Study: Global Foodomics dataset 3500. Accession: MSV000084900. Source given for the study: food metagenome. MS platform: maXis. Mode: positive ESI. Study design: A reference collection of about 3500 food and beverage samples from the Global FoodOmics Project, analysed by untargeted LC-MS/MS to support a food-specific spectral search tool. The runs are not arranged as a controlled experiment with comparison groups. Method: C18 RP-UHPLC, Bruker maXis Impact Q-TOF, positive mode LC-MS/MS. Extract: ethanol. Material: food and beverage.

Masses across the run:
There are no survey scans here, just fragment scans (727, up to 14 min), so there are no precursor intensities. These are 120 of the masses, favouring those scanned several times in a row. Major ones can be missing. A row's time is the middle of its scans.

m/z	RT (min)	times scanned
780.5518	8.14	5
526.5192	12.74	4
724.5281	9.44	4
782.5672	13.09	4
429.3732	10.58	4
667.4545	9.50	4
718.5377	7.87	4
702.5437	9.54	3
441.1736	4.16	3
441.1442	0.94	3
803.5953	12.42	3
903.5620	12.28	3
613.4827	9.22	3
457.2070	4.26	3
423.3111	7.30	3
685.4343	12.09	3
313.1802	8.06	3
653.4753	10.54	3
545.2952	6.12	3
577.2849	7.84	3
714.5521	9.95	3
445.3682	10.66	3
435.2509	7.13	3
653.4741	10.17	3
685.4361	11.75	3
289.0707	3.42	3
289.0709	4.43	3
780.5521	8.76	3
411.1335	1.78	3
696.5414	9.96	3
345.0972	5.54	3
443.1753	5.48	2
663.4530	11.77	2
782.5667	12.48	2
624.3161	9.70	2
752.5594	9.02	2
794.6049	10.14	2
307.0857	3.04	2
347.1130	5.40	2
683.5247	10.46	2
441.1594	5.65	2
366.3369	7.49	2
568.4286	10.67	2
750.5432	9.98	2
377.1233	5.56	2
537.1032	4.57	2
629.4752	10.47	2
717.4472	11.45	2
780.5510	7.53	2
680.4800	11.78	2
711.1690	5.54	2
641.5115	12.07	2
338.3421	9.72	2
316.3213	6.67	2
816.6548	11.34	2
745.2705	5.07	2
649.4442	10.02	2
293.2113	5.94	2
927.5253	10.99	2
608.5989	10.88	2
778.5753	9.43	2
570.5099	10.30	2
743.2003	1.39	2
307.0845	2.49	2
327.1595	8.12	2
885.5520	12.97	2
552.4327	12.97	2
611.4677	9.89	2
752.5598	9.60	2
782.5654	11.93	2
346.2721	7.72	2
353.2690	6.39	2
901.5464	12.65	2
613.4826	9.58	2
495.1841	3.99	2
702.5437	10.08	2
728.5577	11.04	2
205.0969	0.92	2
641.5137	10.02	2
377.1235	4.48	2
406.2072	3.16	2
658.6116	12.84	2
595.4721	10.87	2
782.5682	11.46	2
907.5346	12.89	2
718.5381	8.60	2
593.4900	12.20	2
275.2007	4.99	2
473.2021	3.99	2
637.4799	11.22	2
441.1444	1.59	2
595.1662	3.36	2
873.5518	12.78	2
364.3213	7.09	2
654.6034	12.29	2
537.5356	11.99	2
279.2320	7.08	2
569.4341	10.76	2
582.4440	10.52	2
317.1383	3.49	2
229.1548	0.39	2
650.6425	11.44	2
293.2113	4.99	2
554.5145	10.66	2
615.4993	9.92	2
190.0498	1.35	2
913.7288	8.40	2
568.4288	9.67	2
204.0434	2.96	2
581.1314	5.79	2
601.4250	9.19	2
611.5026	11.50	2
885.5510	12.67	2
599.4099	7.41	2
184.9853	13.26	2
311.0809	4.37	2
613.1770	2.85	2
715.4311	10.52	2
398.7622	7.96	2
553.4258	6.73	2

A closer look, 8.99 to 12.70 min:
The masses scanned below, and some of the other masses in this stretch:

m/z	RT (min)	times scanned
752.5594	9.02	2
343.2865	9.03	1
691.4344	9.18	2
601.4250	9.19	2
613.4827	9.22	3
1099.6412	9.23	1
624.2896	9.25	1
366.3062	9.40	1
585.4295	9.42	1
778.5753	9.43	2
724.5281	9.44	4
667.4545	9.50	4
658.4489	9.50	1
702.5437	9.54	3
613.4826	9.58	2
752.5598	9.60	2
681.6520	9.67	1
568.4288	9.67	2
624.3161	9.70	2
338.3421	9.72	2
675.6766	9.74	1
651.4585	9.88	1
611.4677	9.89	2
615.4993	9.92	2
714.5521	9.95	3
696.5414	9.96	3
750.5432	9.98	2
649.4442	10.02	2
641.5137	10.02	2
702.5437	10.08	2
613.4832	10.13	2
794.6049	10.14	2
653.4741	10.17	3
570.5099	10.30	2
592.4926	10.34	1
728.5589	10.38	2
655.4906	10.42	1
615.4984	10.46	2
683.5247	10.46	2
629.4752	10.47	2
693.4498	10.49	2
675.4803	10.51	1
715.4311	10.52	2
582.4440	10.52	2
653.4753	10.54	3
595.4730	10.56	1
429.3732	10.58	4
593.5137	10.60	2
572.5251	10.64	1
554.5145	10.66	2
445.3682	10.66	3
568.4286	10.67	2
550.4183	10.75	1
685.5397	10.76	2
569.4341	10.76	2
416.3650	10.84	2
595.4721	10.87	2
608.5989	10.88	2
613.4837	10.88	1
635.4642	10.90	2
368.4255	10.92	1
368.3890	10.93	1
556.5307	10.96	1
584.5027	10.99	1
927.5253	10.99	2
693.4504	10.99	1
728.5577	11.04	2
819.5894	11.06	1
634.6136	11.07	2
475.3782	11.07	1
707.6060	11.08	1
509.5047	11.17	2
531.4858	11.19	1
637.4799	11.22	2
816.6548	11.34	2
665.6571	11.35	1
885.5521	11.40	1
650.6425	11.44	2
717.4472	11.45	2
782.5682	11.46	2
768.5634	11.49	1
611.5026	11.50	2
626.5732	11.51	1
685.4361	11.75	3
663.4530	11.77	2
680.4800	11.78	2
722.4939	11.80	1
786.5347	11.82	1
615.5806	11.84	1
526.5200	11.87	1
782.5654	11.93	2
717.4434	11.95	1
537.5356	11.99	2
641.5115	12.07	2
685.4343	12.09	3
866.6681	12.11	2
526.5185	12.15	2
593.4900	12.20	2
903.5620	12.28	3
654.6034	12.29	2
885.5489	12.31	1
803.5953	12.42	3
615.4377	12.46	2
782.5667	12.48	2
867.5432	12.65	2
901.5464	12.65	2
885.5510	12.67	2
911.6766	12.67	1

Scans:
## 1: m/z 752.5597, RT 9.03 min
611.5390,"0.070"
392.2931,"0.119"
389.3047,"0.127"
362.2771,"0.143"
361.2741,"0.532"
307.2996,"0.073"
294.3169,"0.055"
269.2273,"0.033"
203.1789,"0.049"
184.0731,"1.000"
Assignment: Ion formula C43H79NO7P+; adduct and structure open. (p = 0.99). Likely class: Glycerophospholipids.
Peaks:
  184.0731 C5H15NO4P+
  203.1789 C15H23+
  307.2996 C21H39O+
  361.2741 C23H37O3+
  389.3047 C25H41O3+
  611.5390 C41H71O3+

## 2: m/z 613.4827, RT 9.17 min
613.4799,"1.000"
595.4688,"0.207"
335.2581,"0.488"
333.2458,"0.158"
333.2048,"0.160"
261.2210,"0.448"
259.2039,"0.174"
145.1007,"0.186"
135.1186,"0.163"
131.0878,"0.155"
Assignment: Ion formula C39H65O5+; adduct and structure open. A better scan would help confirm this.

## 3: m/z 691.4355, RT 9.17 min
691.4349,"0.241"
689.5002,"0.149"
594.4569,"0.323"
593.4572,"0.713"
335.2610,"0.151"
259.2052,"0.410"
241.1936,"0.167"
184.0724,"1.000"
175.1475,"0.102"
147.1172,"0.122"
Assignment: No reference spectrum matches. No formula scored well. Losses from the precursor: H3PO4 to 593.4572. Low-mass fragments fit 147.1172 C11H15+.

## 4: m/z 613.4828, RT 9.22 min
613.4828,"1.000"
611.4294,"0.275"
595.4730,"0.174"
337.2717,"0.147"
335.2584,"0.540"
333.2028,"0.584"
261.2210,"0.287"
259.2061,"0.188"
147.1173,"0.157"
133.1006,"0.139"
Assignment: Ion formula C39H65O5+; adduct and structure open. (p = 0.99). Likely class: Glycerolipids.
Peaks:
  133.1006 C10H13+
  147.1173 C11H15+
  259.2061 C18H27O+
  261.2210 C18H29O+
  335.2584 C21H35O3+
  595.4730 C39H63O4+ (H2O lost)
  613.4828 precursor

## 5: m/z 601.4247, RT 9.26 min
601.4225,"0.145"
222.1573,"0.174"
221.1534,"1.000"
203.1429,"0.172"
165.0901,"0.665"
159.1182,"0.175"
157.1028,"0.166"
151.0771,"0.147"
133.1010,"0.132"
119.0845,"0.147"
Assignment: Ion formula C40H57O4+; adduct and structure open. A better scan would help confirm this. (p = 0.96).
Peaks:
  119.0845 C9H11+
  133.1010 C10H13+
  165.0901 C10H13O2+
  203.1429 C14H19O+
  221.1534 C14H21O2+
  601.4225 precursor

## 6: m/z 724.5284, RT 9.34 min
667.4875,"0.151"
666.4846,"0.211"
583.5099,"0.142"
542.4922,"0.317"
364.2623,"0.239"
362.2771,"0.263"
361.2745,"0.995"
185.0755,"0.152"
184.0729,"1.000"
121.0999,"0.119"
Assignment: Ion formula C41H75NO7P+; adduct and structure open. (p = 0.99). Likely class: Glycerophospholipids.
Peaks:
  184.0729 C5H15NO4P+
  361.2745 C23H37O3+
  364.2623 C25H34NO+
  542.4922 C36H64NO2+
  583.5099 C39H67O3+
  666.4846 C38H69NO6P+ (C3H6O lost)

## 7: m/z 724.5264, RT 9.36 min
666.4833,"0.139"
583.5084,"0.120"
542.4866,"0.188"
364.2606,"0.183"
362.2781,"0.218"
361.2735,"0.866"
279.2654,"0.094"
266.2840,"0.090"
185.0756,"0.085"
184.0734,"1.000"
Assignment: Ion formula C41H75NO7P+; adduct and structure open. (p = 0.99). Likely class: Glycerophospholipids.
Peaks:
  184.0734 C5H15NO4P+
  266.2840 C18H36N+
  361.2735 C23H37O3+
  364.2606 C18H39NO4P+
  583.5084 C39H67O3+
  666.4833 C38H69NO6P+ (C3H6O lost)

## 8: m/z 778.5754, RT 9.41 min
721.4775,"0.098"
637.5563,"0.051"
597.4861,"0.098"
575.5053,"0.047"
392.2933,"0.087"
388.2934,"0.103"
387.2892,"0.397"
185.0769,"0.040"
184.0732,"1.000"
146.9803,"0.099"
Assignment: Tentative composition C45H81NO7P+. (p = 0.82). Likely class: Glycerophospholipids.
Peaks:
  184.0732 C5H15NO4P+
  387.2892 C25H39O3+
  637.5563 C43H73O3+

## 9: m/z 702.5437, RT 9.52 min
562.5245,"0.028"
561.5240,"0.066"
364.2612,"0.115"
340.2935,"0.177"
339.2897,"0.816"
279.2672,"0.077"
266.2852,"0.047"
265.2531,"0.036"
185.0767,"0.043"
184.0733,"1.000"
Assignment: Ion formula C39H77NO7P+; adduct and structure open. (p = 1.00).
Peaks:
  184.0733 C5H15NO4P+
  279.2672 C19H35O+
  339.2897 C21H39O3+
  364.2612 C18H39NO4P+
  561.5240 C37H69O3+

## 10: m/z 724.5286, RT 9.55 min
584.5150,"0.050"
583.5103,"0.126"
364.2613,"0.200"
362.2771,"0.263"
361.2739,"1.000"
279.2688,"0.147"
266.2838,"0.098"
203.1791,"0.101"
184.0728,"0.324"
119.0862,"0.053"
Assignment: Ion formula C41H75NO7P+; adduct and structure open. (p = 1.00). Likely class: Glycerophospholipids.
Peaks:
  119.0862 C9H11+
  184.0728 C5H15NO4P+
  203.1791 C15H23+
  266.2838 C18H36N+
  279.2688 C19H35O+
  361.2739 C23H37O3+
  364.2613 C18H39NO4P+

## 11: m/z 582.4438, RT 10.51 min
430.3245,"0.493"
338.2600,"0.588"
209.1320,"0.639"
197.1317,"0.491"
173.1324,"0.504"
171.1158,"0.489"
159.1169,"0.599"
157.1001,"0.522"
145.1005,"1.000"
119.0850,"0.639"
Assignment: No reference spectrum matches. No formula scored well. Low-mass fragments fit 173.1324 C13H17+, 159.1169 C12H15+, 145.1005 C11H13+, 119.0850 C9H11+.

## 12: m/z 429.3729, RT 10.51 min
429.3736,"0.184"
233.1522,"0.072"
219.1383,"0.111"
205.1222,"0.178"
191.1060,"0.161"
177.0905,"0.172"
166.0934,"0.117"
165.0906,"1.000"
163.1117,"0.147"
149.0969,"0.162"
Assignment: Ion C29H49O2+, likely [M+H]+ of C29H48O2; structure open. (p = 0.73). Likely class: Prenol lipids.
Peaks:
  149.0969 C10H13O+
  163.1117 C11H15O+
  165.0906 C10H13O2+
  177.0905 C11H13O2+
  191.1060 C12H15O2+
  205.1222 C13H17O2+
  219.1383 C14H19O2+
  429.3736 precursor

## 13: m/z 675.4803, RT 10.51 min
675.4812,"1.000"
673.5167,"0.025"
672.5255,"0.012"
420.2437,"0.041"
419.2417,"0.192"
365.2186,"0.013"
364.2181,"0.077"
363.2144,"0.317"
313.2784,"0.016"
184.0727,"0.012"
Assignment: Ion C38H68NaO8+, likely [M+Na]+ of C38H68O8; structure open. (p = 0.90).
Peaks:
  363.2144 C19H32NaO5+
  675.4812 precursor

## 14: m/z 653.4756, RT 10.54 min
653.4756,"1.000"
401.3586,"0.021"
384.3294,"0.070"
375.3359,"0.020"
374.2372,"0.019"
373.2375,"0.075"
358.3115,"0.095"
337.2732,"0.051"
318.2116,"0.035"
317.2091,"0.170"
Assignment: Tentative composition C39H66NaO6+.
Peaks:
  317.2091 C18H30NaO3+
  337.2732 C21H37O3+
  373.2375 C23H33O4+
  653.4756 precursor

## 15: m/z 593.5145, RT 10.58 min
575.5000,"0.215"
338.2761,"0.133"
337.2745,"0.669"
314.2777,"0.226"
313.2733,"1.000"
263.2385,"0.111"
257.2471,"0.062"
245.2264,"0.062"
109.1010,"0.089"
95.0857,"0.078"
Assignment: Tentative composition C37H69O5+.
Peaks:
  95.0857 C7H11+
  109.1010 C8H13+
  245.2264 C18H29+
  257.2471 C16H33O2+
  313.2733 C19H37O3+
  337.2745 C21H37O3+

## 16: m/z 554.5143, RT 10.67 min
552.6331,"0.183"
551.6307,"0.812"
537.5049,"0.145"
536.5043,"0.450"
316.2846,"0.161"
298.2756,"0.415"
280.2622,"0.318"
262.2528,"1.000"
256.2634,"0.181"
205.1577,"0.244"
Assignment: A weak lead: Cer 34:1;O3, C34H67NO4, [M+H]+. (p = 0.58).
Peaks:
  205.1577 C14H21O+
  256.2634 C16H34NO+
  262.2528 C18H32N+
  280.2622 C18H34NO+
  316.2846 C18H38NO3+
  536.5043 C34H66NO3+ (H2O lost)

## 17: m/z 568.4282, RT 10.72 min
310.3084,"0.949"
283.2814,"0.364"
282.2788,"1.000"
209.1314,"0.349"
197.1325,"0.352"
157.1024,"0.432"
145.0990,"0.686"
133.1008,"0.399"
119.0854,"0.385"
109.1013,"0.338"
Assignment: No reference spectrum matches. No formula scored well. Low-mass fragments fit 133.1008 C10H13+, 119.0854 C9H11+, 109.1013 C8H13+.

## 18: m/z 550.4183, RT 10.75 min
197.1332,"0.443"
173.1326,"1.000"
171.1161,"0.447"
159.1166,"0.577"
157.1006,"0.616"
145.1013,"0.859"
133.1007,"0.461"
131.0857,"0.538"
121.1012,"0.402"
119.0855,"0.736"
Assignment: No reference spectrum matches. No formula scored well. Low-mass fragments fit 173.1326 C13H17+, 171.1161 C13H15+, 159.1166 C12H15+, 157.1006 C12H13+, 145.1013 C11H13+, 133.1007 C10H13+, 131.0857 C10H11+, 121.1012 C9H13+, 119.0855 C9H11+.

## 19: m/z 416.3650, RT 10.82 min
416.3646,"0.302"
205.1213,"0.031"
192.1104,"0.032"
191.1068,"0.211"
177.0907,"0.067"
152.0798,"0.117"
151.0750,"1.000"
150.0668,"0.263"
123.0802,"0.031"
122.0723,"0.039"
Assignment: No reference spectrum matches. Candidate ion formulas, none certain: C24H51NO2P+, score 0.10.

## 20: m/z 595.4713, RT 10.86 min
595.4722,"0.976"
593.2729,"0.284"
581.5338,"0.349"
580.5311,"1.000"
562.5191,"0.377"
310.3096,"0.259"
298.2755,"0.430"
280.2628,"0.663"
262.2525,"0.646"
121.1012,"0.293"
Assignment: Tentative composition C39H63O4+. Another ion of the same compound would help confirm this. Much of the strong signal is not assigned to this ion.

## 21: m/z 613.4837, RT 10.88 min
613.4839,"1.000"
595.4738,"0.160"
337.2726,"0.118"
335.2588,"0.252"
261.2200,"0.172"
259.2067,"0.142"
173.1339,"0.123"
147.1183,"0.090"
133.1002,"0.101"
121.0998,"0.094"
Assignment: Ion C39H65O5+, likely [M+H]+ of C39H64O5; structure open.

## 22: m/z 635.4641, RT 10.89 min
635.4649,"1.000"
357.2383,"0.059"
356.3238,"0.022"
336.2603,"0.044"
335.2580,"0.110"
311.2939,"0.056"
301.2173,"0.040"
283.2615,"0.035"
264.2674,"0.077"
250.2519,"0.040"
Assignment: Elutes with scan 21, and together they fit one molecule, C39H64O5, as [M+H]+ there and [M+Na]+ here. The ion is then C39H64NaO5+.

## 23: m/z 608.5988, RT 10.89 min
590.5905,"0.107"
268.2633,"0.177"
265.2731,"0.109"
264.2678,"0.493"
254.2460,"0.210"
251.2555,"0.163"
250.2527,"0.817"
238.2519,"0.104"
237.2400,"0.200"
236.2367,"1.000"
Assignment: [M+H]+ of Cer 39:1;O2, C39H77NO3 (rule-based lipid annotation).
Peaks:
  236.2367 C16H30N+
  238.2519 C16H32N+
  250.2527 C17H32N+
  264.2678 C18H34N+
  268.2633 C17H34NO+

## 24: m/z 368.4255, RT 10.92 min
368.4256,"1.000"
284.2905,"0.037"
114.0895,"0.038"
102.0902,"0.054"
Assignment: Tentative composition C25H54N+.

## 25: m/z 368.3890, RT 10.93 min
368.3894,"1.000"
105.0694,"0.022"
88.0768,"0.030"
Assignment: Tentative composition C24H50NO+. A better scan would help confirm this.

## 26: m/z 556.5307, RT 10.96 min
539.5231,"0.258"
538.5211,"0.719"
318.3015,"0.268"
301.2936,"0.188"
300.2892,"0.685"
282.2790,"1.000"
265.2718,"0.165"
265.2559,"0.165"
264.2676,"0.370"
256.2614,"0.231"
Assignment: Probably Cer 34:0;O3, C34H69NO4, as [M+H]+.

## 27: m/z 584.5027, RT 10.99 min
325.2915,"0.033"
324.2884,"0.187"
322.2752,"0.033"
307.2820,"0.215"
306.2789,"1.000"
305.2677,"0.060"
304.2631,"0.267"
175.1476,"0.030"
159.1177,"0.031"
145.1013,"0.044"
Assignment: Ion C38H66NO3+, likely [M+H]+ of C38H65NO3; structure open. (p = 0.81). Likely class: Fatty Acyls.
Ranked candidates for C38H65NO3 [M+H]+:
  0.11 CCC=CCC=CCC=CCCCCCCCC(=O)NCCOC(=O)CCCCCCCC=CCC=CCCCCC (in silico)
  0.89 not listed
Peaks:
  145.1013 C11H13+
  304.2631 C20H34NO+
  306.2789 C20H36NO+
  324.2884 C20H38NO2+

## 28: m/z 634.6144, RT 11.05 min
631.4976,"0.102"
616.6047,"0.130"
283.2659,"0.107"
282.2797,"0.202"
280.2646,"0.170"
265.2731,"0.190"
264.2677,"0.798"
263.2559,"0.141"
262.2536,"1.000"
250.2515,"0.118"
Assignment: Level 3: Cer 41:2;O2 | C41H79NO3 | [M+H]+.
Peaks:
  262.2536 C18H32N+
  264.2677 C18H34N+
  282.2797 C18H36NO+

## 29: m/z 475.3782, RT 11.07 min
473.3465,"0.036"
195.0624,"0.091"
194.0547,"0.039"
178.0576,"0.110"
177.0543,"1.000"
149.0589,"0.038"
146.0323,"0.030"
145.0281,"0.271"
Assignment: [M+H]+ of C30H50O4; a weak lead is icosyl (E)-3-(4-hydroxy-3-methoxyphenyl)prop-2-enoate, CCCCCCCCCCCCCCCCCCCCOC(=O)C=Cc1ccc(O)c(OC)c1 or something close to it. (p = 0.65). Likely class: Cinnamic acids and derivatives.
Peaks:
  145.0281 C9H5O2+
  177.0543 C10H9O3+

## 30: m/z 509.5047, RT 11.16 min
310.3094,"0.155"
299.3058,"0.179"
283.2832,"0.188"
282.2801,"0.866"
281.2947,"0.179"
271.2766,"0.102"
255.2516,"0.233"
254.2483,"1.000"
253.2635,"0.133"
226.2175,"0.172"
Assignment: [M+H]+ of C32H64N2O2; a weak lead is N-[2-(tetradecanoylamino)ethyl]hexadecanamide, CCCCCCCCCCCCCCCC(=O)NCCNC(=O)CCCCCCCCCCCCC or something close to it. (p = 0.50). Likely class: Fatty Acyls.
Peaks:
  253.2635 C16H33N2+
  254.2483 C16H32NO+
  281.2947 C18H37N2+
  299.3058 C18H39N2O+
  310.3094 C20H40NO+

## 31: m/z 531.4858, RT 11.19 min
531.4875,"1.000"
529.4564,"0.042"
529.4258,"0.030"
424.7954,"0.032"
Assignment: Elutes with scan 30, and together they fit one molecule, C32H64N2O2, as [M+H]+ there and [M+Na]+ here. That would make the ion C32H64N2NaO2+.

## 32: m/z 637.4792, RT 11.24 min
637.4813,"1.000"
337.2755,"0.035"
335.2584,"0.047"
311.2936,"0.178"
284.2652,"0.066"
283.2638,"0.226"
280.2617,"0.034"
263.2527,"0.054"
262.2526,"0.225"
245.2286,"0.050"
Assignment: Tentative composition C39H66NaO5+. A better scan would help confirm this.

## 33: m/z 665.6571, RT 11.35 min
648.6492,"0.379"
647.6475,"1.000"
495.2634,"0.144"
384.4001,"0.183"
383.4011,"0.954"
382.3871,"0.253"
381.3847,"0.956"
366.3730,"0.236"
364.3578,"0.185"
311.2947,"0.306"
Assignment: Ion C42H85N2O3+, likely [M+H]+ of C42H84N2O3; structure open.

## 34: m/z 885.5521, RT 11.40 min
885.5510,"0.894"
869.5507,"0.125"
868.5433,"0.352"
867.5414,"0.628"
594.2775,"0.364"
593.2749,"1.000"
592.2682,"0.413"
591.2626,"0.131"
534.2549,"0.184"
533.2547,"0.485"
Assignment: Tentative composition C55H73N4O6+. This spectrum alone may not be enough to confirm it. (p = 0.67).
Peaks:
  533.2547 C33H33N4O3+
  534.2549 C39H34O2+•
  591.2626 C37H37NO6+•
  592.2682 C37H38NO6+
  593.2749 C35H37N4O5+
  867.5414 C55H71N4O5+ (H2O lost)
  885.5510 precursor

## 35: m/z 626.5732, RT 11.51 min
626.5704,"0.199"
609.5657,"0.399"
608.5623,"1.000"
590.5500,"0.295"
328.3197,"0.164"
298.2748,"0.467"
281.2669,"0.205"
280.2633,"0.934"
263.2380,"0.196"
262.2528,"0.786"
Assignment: A weak lead: Cer 38:1;O4, C38H75NO5, [M+H]+. (p = 0.56).
Peaks:
  262.2528 C18H32N+
  280.2633 C18H34NO+
  298.2748 C18H36NO2+
  328.3197 C20H42NO2+
  590.5500 C38H72NO3+ (2 H2O lost)
  608.5623 C38H74NO4+ (H2O lost)
  626.5704 precursor

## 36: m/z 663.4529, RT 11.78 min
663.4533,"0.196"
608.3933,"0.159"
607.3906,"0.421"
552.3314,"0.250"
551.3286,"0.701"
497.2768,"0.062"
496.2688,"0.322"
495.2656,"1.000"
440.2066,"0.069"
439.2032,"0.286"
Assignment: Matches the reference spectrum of Tris(2,4-di-tert-butylphenyl)phosphate. Formula C42H63O4P, ion [M+H]+, structure CC(C)(C)c1ccc(OP(=O)(Oc2ccc(C(C)(C)C)cc2C(C)(C)C)Oc2ccc(C(C)(C)C)cc2C(C)(C)C)c(C(C)(C)C)c1. Belongs to Organic acids and derivatives > Organic phosphoric acids and derivatives.
Peaks:
  439.2032 C26H32O4P+
  495.2656 C30H40O4P+
  551.3286 C34H48O4P+
  607.3906 C38H56O4P+ (C4H8 lost)
  663.4533 precursor

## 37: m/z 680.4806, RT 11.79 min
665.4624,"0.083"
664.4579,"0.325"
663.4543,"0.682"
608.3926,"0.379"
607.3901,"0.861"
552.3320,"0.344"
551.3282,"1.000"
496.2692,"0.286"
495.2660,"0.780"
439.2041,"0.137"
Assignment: Elutes with scan 36, and together they fit one molecule, C42H63O4P, as [M+H]+ there and [M+NH4]+ here. Likely Tris(2,4-di-tert-butylphenyl)phosphate, CC(C)(C)c1ccc(OP(=O)(Oc2ccc(C(C)(C)C)cc2C(C)(C)C)Oc2ccc(C(C)(C)C)cc2C(C)(C)C)c(C(C)(C)C)c1 (C42H63O4P, [M+NH4]+). (p = 0.80). Likely class: Organic phosphoric acids and derivatives.
Ranked candidates for C42H63O4P [M+NH4]+:
  0.80 Tris(2,4-di-tert-butylphenyl)phosphate, CC(C)(C)c1ccc(OP(=O)(Oc2ccc(C(C)(C)C)cc2C(C)(C)C)Oc2ccc(C(C)(C)C)cc2C(C)(C)C)c(C(C)(C)C)c1
  0.20 not listed
Peaks:
  439.2041 C26H32O4P+
  495.2660 C30H40O4P+
  551.3282 C34H48O4P+
  607.3901 C38H56O4P+ (C4H11N lost)
  663.4543 C42H64O4P+ (NH3 lost)

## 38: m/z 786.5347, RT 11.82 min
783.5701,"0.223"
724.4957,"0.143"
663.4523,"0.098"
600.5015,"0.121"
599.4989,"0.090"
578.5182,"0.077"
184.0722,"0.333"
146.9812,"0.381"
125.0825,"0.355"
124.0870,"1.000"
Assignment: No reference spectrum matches. No formula scored well. Low-mass fragments fit 125.0825 C5H9N4+, 124.0870 C6H10N3+.

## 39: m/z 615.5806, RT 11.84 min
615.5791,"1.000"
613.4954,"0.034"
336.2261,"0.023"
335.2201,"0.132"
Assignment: Tentative composition C38H76N2NaO2+. A better scan would help confirm this.

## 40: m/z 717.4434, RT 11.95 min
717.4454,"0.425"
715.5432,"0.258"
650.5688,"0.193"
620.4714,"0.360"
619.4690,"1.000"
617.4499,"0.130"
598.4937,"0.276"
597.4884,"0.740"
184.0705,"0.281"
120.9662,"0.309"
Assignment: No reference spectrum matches. No formula scored well.

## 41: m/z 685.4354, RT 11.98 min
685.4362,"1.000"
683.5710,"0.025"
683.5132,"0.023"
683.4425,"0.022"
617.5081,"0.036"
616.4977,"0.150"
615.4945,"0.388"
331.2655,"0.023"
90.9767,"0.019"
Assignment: Tentative composition C42H63NaO4P+. Another ion of the same compound would help confirm this.

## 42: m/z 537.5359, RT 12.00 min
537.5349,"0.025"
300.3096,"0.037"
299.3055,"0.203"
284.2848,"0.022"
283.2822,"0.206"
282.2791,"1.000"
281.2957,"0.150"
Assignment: [M+H]+ of C34H68N2O2; a weak lead is N-[2-(hexadecanoylamino)ethyl]hexadecanamide, CCCCCCCCCCCCCCCC(=O)NCCNC(=O)CCCCCCCCCCCCCCC or something close to it. (p = 0.68).
Peaks:
  281.2957 C18H37N2+
  282.2791 C18H36NO+
  299.3055 C18H39N2O+
  537.5349 precursor

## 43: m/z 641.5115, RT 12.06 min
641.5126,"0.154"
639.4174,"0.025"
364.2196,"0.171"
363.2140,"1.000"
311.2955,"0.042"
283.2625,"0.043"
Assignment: Ion C39H70NaO5+, likely [M+Na]+ of C39H70O5; structure open. (p = 0.79). Likely class: Glycerolipids. A better scan would help confirm this.
Peaks:
  283.2625 C18H35O2+
  363.2140 C19H32NaO5+
  641.5126 precursor

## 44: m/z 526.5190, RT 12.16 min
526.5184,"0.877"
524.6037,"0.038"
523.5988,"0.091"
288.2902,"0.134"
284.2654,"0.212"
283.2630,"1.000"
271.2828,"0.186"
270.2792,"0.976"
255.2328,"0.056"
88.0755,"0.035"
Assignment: Tentative composition C33H68NO3+. This spectrum alone may not be enough to confirm it. (p = 0.83).
Peaks:
  270.2792 C17H36NO+
  283.2630 C18H35O2+
  288.2902 C17H38NO2+
  526.5184 precursor

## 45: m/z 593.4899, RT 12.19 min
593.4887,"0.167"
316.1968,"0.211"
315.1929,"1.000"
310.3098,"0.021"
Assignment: Tentative composition C38H66NaO3+. (p = 0.58).
Peaks:
  315.1929 C18H28NaO3+
  593.4887 precursor

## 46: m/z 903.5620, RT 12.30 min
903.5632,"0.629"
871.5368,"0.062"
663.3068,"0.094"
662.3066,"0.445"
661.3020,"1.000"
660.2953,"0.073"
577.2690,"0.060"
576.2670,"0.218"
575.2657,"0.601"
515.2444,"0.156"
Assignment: Tentative composition C55H75N4O7+. This spectrum alone may not be enough to confirm it. (p = 0.52).
Peaks:
  515.2444 C33H31N4O2+
  575.2657 C35H35N4O4+
  660.2953 C41H42NO7+
  661.3020 C39H41N4O6+
  871.5368 C54H71N4O6+ (CH4O lost)
  903.5632 precursor

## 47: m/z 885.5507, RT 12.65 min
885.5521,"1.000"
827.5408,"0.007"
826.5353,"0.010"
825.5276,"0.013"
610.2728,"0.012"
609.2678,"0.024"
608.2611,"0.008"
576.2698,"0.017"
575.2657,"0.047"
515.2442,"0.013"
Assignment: Ion C55H73N4O6+, likely [M+H]+ of C55H72N4O6; structure open. (p = 0.77). Likely class: Tetrapyrroles and derivatives. A better scan would help confirm this.
Peaks:
  575.2657 C35H35N4O4+
  608.2611 C35H36N4O6+•
  825.5276 C53H69N4O4+ (C2H4O2 lost)
  885.5521 precursor

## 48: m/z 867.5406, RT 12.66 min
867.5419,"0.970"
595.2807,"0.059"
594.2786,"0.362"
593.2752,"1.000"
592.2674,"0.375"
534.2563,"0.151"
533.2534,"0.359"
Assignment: Tentative composition C55H71N4O5+. (p = 0.65).
Peaks:
  533.2534 C33H33N4O3+
  592.2674 C35H36N4O5+•
  593.2752 C35H37N4O5+
  867.5419 precursor

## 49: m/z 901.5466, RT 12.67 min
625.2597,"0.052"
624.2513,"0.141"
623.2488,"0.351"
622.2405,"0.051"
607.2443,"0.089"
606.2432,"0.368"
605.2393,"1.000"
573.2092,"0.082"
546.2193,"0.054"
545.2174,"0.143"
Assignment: [M+H]+ of C55H72N4O7; a weak lead is C=Cc1c(C)c2cc3nc(c4c5[nH]c(cc6nc(cc1[nH]2)C(C=O)=C6CC)c(C)c5C(=O)C4(O)C(=O)OC)C(CCC(=O)OCC=C(C)CCCC(C)CCCC(C)CCCC(C)C)C3C or something close to it. (p = 0.52). Likely class: Tetrapyrroles and derivatives.
Peaks:
  545.2174 C33H29N4O4+
  605.2393 C35H33N4O6+
  623.2488 C35H35N4O7+

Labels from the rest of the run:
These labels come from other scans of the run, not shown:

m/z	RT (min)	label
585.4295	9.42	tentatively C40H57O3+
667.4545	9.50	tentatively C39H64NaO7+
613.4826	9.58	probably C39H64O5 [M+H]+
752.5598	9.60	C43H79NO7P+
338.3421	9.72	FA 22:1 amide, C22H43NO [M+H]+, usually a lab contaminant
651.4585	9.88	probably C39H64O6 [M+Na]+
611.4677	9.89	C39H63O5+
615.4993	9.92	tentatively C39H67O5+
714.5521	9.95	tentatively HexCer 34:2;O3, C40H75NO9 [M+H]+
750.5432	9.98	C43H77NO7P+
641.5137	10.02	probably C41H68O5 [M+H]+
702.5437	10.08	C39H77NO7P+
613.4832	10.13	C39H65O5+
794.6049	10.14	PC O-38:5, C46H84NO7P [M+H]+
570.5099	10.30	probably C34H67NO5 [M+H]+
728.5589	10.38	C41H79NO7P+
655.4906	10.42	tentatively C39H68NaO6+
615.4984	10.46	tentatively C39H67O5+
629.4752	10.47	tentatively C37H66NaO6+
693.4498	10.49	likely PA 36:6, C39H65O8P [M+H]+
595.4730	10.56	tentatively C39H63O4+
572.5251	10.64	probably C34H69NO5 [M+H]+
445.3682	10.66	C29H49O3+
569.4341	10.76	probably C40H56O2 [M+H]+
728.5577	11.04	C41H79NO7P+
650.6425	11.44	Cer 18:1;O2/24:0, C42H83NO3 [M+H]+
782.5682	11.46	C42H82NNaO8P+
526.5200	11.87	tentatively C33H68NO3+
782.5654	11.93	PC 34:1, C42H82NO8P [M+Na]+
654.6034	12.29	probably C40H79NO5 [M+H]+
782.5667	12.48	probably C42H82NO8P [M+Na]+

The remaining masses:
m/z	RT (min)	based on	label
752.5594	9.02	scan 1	C43H79NO7P+
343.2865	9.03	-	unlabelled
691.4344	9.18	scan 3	unlabelled
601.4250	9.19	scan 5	probably C40H57O4+
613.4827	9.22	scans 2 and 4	probably C39H65O5+
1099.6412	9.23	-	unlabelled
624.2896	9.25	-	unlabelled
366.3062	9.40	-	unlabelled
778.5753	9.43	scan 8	tentatively C45H81NO7P+
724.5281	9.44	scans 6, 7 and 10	C41H75NO7P+
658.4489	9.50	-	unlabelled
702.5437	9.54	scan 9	C39H77NO7P+
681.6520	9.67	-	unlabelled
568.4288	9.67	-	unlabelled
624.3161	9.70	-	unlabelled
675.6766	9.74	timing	probably [2M+H]+ of the molecule that gives 338.3421 (FA 22:1 amide), usually a lab contaminant
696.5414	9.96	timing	probably [M+H-H2O]+ of the molecule that gives 714.5521 (tentatively HexCer 34:2;O3)
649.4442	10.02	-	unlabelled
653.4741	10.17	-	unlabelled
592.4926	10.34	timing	probably [M+Na]+ of the molecule that gives 570.5099 (C34H67NO5)
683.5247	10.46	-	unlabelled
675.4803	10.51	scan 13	probably C38H68O8 [M+Na]+
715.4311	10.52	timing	probably [M+Na]+ of the molecule that gives 693.4498 (likely PA 36:6)
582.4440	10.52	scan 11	unlabelled
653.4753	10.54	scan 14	tentatively C39H66NaO6+
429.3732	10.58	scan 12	probably C29H48O2 [M+H]+
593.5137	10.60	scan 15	tentatively C37H69O5+
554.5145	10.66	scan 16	tentatively Cer 34:1;O3, C34H67NO4 [M+H]+
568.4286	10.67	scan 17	unlabelled
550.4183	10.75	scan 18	unlabelled
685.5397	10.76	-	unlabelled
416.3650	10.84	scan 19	unlabelled
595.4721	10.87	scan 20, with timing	probably [M+H-H2O]+ of the molecule that gives 613.4837 (C39H64O5)
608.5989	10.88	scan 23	Cer 39:1;O2, C39H77NO3 [M+H]+
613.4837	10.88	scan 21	probably C39H64O5 [M+H]+
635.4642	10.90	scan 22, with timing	probably [M+Na]+ of the molecule that gives 613.4837 (C39H64O5)
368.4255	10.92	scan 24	tentatively C25H54N+
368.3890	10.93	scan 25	tentatively C24H50NO+
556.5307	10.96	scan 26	likely Cer 34:0;O3, C34H69NO4 [M+H]+
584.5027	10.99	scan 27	probably C38H65NO3 [M+H]+
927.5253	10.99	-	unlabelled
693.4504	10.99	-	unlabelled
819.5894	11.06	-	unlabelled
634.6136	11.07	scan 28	Cer 41:2;O2, C41H79NO3 [M+H]+
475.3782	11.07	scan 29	tentatively icosyl (E)-3-(4-hydroxy-3-methoxyphenyl)prop-2-enoate or an isomer, C30H50O4 [M+H]+
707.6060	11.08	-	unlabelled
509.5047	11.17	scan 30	tentatively N-[2-(tetradecanoylamino)ethyl]hexadecanamide or an isomer, C32H64N2O2 [M+H]+, usually a lab contaminant
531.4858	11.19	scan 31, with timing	probably [M+Na]+ of the molecule that gives 509.5047 (C32H64N2O2), usually a lab contaminant
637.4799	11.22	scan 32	tentatively C39H66NaO5+
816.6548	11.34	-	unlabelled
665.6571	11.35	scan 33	probably C42H84N2O3 [M+H]+
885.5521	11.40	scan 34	tentatively C55H73N4O6+
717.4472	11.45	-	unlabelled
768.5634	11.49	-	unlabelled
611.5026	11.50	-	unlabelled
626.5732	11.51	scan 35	tentatively Cer 38:1;O4, C38H75NO5 [M+H]+
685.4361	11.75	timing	probably [M+Na]+ of the molecule that gives 663.4530 (putatively Tris(2,4-di-tert-butylphenyl)phosphate), usually a lab contaminant
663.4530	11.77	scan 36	putatively Tris(2,4-di-tert-butylphenyl)phosphate, C42H63O4P [M+H]+, usually a lab contaminant
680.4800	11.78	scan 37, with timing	probably [M+NH4]+ of the molecule that gives 663.4530 (putatively Tris(2,4-di-tert-butylphenyl)phosphate), usually a lab contaminant
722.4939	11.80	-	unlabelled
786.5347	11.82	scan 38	unlabelled
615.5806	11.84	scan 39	tentatively C38H76N2NaO2+
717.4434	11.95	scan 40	unlabelled
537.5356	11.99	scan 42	tentatively N-[2-(hexadecanoylamino)ethyl]hexadecanamide or an isomer, C34H68N2O2 [M+H]+, usually a lab contaminant
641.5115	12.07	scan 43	probably C39H70O5 [M+Na]+
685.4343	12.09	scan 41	tentatively C42H63NaO4P+
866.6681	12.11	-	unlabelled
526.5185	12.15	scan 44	tentatively C33H68NO3+
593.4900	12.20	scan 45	tentatively C38H66NaO3+
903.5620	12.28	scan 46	tentatively C55H75N4O7+
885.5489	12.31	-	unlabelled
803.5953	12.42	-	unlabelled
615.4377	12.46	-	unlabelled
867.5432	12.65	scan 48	tentatively C55H71N4O5+
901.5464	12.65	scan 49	tentatively C=Cc1c(C)c2cc3nc(c4c5[nH]c(cc6nc(cc1[nH]2)C(C=O)=C6CC)c(C)c5C(=O)C4(O)C(=O)OC)C(CCC(=O)OCC=C(C)CCCC(C)CCCC(C)CCCC(C)C)C3C or an isomer, C55H72N4O7 [M+H]+
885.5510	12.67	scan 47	probably C55H72N4O6 [M+H]+
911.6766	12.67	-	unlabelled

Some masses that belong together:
- At 9.72 min, 2 masses probably come from one molecule, FA 22:1 amide (C22H43NO), usually a lab contaminant: 338.3421 [M+H]+ and 675.6766 [2M+H]+.
- At 9.95 min, 2 masses probably come from one molecule, tentatively HexCer 34:2;O3 (C40H75NO9): 714.5521 [M+H]+ and 696.5414 [M+H-H2O]+.
- At 10.30 min, 2 masses probably come from one molecule, C34H67NO5: 570.5099 [M+H]+ and 592.4926 [M+Na]+.
- At 10.49 min, 2 masses probably come from one molecule, likely PA 36:6 (C39H65O8P): 693.4498 [M+H]+ and 715.4311 [M+Na]+.
- At 10.88 min, 3 masses probably come from one molecule, C39H64O5: 613.4837 [M+H]+, 635.4642 [M+Na]+ and 595.4721 [M+H-H2O]+.
- At 11.17 min, 2 masses probably come from one molecule, tentatively N-[2-(tetradecanoylamino)ethyl]hexadecanamide or an isomer (C32H64N2O2), usually a lab contaminant: 509.5047 [M+H]+ and 531.4858 [M+Na]+.
- At 11.77 min, 3 masses probably come from one molecule, putatively Tris(2,4-di-tert-butylphenyl)phosphate (C42H63O4P), usually a lab contaminant: 663.4530 [M+H]+, 685.4361 [M+Na]+ and 680.4800 [M+NH4]+.